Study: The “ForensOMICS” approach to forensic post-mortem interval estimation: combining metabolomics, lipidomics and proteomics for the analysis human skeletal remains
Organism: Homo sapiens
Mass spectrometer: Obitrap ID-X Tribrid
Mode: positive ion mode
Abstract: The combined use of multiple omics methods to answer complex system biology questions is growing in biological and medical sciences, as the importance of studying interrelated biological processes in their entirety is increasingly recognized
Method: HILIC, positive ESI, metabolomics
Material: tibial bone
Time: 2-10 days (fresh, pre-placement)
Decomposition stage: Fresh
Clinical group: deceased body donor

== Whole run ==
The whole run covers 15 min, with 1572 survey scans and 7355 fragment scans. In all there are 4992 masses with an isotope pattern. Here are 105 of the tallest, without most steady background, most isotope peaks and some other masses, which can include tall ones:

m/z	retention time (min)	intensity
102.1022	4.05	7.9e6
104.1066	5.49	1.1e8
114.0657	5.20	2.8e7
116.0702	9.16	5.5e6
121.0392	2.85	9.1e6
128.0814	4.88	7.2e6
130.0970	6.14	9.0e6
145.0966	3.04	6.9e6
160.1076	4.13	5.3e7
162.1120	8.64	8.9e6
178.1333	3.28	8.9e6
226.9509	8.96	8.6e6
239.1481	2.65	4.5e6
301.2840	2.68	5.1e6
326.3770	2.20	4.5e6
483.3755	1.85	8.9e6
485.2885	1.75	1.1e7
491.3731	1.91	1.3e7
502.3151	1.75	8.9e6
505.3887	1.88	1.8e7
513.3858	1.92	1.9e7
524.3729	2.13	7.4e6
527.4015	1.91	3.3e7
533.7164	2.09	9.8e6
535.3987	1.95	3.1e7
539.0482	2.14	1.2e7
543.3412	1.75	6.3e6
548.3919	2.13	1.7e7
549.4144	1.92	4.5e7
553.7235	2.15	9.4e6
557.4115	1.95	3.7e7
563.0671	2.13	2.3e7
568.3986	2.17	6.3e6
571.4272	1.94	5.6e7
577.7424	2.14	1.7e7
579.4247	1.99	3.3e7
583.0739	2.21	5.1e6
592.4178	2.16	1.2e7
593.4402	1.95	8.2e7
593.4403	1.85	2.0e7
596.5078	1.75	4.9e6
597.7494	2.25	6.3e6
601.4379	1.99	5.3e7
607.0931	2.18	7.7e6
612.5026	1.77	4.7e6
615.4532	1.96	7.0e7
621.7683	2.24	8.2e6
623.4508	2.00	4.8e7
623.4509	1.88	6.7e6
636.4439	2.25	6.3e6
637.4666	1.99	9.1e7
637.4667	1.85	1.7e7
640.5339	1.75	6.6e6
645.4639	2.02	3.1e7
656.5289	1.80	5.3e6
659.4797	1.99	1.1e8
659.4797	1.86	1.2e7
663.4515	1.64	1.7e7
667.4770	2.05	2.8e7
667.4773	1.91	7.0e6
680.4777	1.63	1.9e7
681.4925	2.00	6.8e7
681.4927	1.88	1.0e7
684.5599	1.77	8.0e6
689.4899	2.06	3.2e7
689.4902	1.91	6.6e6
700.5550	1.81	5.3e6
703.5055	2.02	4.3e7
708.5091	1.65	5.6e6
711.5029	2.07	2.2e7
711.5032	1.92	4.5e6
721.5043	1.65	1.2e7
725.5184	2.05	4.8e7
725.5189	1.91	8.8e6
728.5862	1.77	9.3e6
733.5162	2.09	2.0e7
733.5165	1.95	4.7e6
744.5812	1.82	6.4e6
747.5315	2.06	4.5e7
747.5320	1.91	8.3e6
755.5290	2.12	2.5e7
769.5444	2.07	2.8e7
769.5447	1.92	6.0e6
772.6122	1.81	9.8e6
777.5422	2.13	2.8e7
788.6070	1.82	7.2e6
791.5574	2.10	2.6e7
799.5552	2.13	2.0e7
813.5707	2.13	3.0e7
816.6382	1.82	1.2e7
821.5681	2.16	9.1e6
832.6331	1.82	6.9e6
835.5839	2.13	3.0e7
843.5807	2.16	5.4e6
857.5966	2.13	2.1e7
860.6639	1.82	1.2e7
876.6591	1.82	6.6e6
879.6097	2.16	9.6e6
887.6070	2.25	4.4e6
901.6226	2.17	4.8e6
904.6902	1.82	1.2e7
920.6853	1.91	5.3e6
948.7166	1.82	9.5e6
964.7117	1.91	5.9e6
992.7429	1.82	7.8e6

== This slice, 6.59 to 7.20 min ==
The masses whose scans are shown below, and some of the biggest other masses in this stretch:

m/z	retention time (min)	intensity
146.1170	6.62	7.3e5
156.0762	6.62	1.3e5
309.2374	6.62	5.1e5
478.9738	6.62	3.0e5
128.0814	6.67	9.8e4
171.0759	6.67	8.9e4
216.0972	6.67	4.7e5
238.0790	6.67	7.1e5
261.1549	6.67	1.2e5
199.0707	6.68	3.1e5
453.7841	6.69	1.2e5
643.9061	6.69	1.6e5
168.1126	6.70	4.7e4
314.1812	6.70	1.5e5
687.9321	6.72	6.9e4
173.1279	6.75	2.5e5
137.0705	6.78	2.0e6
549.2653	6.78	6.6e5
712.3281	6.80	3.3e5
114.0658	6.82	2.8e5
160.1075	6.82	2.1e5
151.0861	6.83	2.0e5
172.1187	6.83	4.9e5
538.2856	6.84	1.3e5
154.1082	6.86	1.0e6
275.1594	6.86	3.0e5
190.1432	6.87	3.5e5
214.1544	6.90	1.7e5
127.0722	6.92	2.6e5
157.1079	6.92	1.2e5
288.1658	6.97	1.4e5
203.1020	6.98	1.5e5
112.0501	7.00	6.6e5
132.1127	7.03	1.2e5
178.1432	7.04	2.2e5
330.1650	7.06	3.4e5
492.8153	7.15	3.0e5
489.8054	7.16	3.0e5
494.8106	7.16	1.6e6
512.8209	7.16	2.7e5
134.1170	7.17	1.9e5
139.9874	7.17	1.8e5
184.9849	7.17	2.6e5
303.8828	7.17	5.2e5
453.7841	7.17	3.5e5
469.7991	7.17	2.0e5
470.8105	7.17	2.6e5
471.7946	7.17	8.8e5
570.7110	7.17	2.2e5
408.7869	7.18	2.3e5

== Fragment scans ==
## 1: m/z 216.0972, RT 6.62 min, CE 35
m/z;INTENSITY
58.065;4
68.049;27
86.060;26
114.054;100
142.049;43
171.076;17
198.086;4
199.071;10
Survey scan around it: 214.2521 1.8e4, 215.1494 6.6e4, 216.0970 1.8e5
C8H14N3O4+; most likely C8H13N3O4 as [M+H]+. No structure assigned. Class: Carboxylic acids and derivatives.
Candidates for C8H13N3O4 [M+H]+, with the chance of each:
- NC(=O)CNC(=O)C1CC(O)CN1C=O (in silico) 12%
- NC(=O)CNC(=O)CN1CC(O)CC1=O 4%
- none of these 84%
Peaks:
- 199.071: C8H11N2O4+
- 198.086: C8H12N3O3+
- 171.076: C7H11N2O3+
- 142.049: C6H8NO3+
- 114.054: C5H8NO2+
- 86.060: C4H8NO+
- 68.049: C4H6N+

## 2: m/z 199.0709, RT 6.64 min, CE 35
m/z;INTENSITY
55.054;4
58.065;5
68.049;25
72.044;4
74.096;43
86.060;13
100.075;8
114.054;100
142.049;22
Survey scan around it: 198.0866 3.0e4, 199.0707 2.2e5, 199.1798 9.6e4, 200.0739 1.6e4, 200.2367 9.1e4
Appears at about the same time as scan 1, and the two masses fit one molecule, C8H13N3O4, as [M+H]+ there and [M+H-NH3]+ here. The ion is then C8H11N2O4+.
Peaks:
- 142.049: C6H8NO3+
- 114.054: C5H8NO2+
- 100.075: C5H10NO+
- 86.060: C4H8NO+
- 72.044: C3H6NO+
- 68.049: C4H6N+
- 58.065: C3H8N+
- 55.054: C4H7+

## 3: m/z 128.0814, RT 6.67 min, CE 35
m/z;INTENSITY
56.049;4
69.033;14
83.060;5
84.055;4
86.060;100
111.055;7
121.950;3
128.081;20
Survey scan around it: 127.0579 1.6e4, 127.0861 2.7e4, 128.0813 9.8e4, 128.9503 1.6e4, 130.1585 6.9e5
Composition C5H10N3O+; not identified further.
Candidates, with the chance of each:
- 4-guanidinobutanoic acid, NC(N)=NCCCC(=O)O as [M+H-H2O]+ 7%
- NC1=NCCCC(=O)N1 as [M+H]+ (in silico) 4%
- none of these 89%
Peaks:
- 128.081: precursor
- 111.055: C5H7N2O+
- 86.060: C4H8NO+
- 83.060: C4H7N2+
- 69.033: C4H5O+
- 56.049: C3H6N+

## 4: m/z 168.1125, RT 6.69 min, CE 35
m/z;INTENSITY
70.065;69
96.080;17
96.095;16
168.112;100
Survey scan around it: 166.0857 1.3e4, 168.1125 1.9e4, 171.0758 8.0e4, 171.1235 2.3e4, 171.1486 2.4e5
C8H14N3O+; most likely C8H13N3O as [M+H]+. No structure assigned.
Candidates for C8H13N3O [M+H]+, with the chance of each:
- O=NN1CCN(CC2C=C2)CC1 (in silico) 10%
- none of these 90%
Peaks:
- 168.112: precursor
- 96.080: C6H10N+
- 70.065: C4H8N+

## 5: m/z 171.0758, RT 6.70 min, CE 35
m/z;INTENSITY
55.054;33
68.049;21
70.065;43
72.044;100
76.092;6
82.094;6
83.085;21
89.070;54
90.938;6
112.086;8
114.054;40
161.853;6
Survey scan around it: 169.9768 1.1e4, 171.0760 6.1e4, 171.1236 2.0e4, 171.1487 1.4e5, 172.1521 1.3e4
Composition C7H11N2O3+; not identified further.
Peaks:
- 114.054: C5H8NO2+
- 89.070: C3H9N2O+
- 83.085: C6H11+
- 72.044: C3H6NO+
- 70.065: C4H8N+
- 68.049: C4H6N+
- 55.054: C4H7+

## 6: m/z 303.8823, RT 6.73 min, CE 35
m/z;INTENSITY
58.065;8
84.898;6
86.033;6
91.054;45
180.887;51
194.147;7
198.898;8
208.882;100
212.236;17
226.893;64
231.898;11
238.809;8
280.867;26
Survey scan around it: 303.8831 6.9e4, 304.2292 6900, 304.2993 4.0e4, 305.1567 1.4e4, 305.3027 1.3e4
Reads as inorganic or metal-containing ion.

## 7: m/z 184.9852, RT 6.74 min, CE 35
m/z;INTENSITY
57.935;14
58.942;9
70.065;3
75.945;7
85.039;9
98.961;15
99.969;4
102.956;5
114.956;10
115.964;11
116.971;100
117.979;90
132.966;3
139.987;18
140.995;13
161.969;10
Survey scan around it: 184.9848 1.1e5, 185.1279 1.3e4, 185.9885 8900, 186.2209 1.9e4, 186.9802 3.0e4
Reads as inorganic or metal-containing ion.

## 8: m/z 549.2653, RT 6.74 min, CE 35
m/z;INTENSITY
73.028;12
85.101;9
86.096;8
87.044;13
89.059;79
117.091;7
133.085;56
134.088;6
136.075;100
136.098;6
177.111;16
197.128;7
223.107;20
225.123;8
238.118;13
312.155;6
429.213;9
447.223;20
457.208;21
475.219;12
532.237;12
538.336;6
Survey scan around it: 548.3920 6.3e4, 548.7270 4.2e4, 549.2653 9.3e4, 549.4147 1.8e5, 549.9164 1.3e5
C25H37N6O8+; most likely C25H33N5O8 as [M+NH4]+. No structure assigned. The spectrum may be mixed.
Peaks:
- 532.237: C25H34N5O8+
- 238.118: C11H16N3O3+
- 225.123: C11H17N2O3+
- 223.107: C11H15N2O3+
- 197.128: C10H17N2O2+
- 177.111: C8H17O4+
- 136.075: C8H10NO+
- 133.085: C6H13O3+
- 117.091: C6H13O2+
- 89.059: C4H9O2+
- 87.044: C4H7O2+
- 86.096: C5H12N+
- 85.101: C6H13+
- 73.028: C3H5O2+

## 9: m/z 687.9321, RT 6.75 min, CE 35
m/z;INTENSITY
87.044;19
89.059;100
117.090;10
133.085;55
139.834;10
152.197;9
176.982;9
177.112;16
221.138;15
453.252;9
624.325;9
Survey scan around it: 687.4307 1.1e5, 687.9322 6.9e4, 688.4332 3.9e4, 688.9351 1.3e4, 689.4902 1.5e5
Formula: undetermined. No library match. The spectrum may be mixed.

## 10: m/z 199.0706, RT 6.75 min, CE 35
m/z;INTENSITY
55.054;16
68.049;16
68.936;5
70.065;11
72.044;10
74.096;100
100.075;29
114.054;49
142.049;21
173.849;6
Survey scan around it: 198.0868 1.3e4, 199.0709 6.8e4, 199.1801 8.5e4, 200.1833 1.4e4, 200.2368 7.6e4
Comes out with scan 1, and the two masses fit one molecule, C8H13N3O4, as [M+H]+ there and [M+H-NH3]+ here. The ion is then C8H11N2O4+.
Peaks:
- 142.049: C6H8NO3+
- 114.054: C5H8NO2+
- 100.075: C5H10NO+
- 72.044: C3H6NO+
- 70.065: C4H8N+
- 68.049: C4H6N+
- 55.054: C4H7+

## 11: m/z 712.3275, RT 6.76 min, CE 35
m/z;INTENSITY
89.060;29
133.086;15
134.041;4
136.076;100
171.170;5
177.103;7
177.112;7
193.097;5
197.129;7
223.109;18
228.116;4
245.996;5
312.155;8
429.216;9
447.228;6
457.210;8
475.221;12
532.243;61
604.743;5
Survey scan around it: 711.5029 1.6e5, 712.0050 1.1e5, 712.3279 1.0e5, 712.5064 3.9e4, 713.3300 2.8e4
Ion formula probably C34H46N7O10+. The spectrum may be mixed.
Peaks:
- 475.221: C28H31N2O5+
- 457.210: C28H29N2O4+
- 429.216: C27H29N2O3+
- 312.155: C15H18N7O+
- 223.109: C14H13N3+•

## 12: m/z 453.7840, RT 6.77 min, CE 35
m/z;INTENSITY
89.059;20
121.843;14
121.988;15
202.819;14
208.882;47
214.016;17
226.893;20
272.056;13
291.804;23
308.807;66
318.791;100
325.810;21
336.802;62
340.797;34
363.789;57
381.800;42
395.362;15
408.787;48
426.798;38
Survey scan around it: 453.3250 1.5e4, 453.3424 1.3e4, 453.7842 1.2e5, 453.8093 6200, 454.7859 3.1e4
Reads as inorganic or metal-containing ion.

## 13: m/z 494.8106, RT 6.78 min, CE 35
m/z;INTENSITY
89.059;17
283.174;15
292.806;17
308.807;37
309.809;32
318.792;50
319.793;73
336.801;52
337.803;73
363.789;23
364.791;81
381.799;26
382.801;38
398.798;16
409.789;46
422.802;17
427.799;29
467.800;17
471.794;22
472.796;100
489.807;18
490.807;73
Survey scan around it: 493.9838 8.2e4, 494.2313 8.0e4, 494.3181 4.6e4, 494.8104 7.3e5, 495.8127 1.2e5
Reads as inorganic or metal-containing ion.

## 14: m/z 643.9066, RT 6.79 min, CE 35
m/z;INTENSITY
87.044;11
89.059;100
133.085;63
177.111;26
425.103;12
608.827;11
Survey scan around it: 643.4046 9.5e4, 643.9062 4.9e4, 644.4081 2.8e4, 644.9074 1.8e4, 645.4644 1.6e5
Formula: undetermined. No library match. The spectrum may be mixed.

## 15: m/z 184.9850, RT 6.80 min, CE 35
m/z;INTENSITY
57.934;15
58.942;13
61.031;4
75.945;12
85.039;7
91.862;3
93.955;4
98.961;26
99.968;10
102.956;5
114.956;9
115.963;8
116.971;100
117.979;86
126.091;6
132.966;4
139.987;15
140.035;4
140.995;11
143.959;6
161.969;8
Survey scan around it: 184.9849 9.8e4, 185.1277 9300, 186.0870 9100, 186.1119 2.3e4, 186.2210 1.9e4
Reads as inorganic or metal-containing ion.

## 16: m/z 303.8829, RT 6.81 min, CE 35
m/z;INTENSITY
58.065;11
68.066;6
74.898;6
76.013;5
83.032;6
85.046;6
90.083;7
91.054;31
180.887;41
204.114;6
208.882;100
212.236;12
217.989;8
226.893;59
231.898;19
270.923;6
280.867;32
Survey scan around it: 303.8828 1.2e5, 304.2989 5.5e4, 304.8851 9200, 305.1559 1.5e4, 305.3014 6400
Reads as inorganic or metal-containing ion.

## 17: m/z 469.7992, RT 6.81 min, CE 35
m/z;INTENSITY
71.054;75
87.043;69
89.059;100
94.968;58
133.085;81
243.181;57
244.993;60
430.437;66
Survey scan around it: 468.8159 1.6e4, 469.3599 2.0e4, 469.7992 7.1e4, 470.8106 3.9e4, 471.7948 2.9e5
Reads as inorganic or metal-containing ion. This scan alone may not settle the call.

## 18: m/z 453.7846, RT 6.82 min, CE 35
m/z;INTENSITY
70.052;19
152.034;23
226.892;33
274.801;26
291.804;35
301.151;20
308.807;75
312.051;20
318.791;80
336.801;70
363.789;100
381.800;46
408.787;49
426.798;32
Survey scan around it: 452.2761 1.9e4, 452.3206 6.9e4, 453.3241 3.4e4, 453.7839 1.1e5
Reads as inorganic or metal-containing ion.

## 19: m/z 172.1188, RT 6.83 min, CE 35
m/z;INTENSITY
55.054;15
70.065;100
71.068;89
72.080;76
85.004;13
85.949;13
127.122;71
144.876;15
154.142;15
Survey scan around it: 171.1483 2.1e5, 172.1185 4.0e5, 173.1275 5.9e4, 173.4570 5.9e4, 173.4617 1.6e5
C6H14N5O+; most likely C6H13N5O as [M+H]+. No structure assigned. Much of the strong signal is not assigned to this ion.

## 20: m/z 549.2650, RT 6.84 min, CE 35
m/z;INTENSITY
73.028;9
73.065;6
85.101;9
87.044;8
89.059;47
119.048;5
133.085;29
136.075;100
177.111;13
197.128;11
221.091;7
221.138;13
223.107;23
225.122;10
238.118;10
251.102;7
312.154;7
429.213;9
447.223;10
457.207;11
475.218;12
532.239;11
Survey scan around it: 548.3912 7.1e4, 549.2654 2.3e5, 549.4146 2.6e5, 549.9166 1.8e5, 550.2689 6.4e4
Ion formula probably C25H37N6O8+. The spectrum may be mixed.
Peaks:
- 532.239: C25H34N5O8+
- 457.207: C23H29N4O6+
- 312.154: C14H22N3O5+
- 238.118: C11H16N3O3+
- 225.122: C11H17N2O3+
- 223.107: C11H15N2O3+
- 221.091: C11H13N2O3+
- 197.128: C10H17N2O2+
- 177.111: C8H17O4+
- 136.075: C8H10NO+
- 133.085: C6H13O3+
- 119.048: C8H7O+
- 89.059: C4H9O2+
- 87.044: C4H7O2+
- 85.101: C6H13+
- 73.065: C4H9O+
- 73.028: C3H5O2+

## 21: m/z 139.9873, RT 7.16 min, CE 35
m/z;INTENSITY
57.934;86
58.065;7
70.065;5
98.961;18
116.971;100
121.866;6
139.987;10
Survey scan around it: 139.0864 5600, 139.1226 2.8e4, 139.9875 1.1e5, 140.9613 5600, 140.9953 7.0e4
Reads as inorganic or metal-containing ion.

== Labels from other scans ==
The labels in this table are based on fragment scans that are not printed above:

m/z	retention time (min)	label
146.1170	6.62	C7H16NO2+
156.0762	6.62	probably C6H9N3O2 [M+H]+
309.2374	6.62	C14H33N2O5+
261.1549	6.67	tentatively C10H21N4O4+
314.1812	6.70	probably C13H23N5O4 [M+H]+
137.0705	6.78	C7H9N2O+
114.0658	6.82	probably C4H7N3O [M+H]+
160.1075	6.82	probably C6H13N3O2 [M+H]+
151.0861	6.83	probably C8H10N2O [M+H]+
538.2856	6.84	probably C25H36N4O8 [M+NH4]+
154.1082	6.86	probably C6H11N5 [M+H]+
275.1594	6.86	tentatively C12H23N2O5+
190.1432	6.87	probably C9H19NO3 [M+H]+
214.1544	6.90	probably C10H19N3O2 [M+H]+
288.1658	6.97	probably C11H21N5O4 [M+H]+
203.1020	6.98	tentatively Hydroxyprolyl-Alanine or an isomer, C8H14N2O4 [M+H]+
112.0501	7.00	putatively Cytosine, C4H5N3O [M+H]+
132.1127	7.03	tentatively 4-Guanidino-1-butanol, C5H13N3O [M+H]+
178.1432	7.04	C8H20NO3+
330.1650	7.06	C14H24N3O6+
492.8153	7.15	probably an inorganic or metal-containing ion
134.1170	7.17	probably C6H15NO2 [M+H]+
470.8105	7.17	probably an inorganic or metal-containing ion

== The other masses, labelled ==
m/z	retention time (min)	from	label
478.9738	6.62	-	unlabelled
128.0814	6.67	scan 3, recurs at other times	C5H10N3O+ (perhaps background, or a peak's tail)
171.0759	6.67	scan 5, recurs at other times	C7H11N2O3+ (perhaps background, or a peak's tail)
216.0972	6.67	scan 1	probably C8H13N3O4 [M+H]+
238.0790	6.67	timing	probably [M+Na]+ of the molecule that gives 216.0972 (C8H13N3O4)
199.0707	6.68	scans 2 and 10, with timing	probably [M+H-NH3]+ of the molecule that gives 216.0972 (C8H13N3O4)
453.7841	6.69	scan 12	probably an inorganic or metal-containing ion
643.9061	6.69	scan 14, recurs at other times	unlabelled (perhaps background, or a peak's tail)
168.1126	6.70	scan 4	probably C8H13N3O [M+H]+
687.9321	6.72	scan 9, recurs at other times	unlabelled (perhaps background, or a peak's tail)
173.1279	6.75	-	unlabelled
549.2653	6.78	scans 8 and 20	probably C25H33N5O8 [M+NH4]+ (the spectrum may be mixed)
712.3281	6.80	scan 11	tentatively C34H46N7O10+ (the spectrum may be mixed)
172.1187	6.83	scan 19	probably C6H13N5O [M+H]+ (the spectrum may be mixed)
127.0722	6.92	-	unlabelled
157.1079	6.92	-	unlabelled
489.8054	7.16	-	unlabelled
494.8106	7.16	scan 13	probably an inorganic or metal-containing ion
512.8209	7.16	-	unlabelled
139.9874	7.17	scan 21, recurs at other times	probably an inorganic or metal-containing ion (perhaps background, or a peak's tail)
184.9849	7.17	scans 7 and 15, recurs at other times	probably an inorganic or metal-containing ion (perhaps background, or a peak's tail)
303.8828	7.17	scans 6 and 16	probably an inorganic or metal-containing ion
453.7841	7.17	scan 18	probably an inorganic or metal-containing ion
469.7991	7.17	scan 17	probably an inorganic or metal-containing ion
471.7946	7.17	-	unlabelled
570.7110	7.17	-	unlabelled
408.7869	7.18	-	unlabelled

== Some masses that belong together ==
- At 6.67 min, 3 masses probably come from one molecule, C8H13N3O4: 216.0972 [M+H]+, 238.0790 [M+Na]+ and 199.0707 [M+H-NH3]+.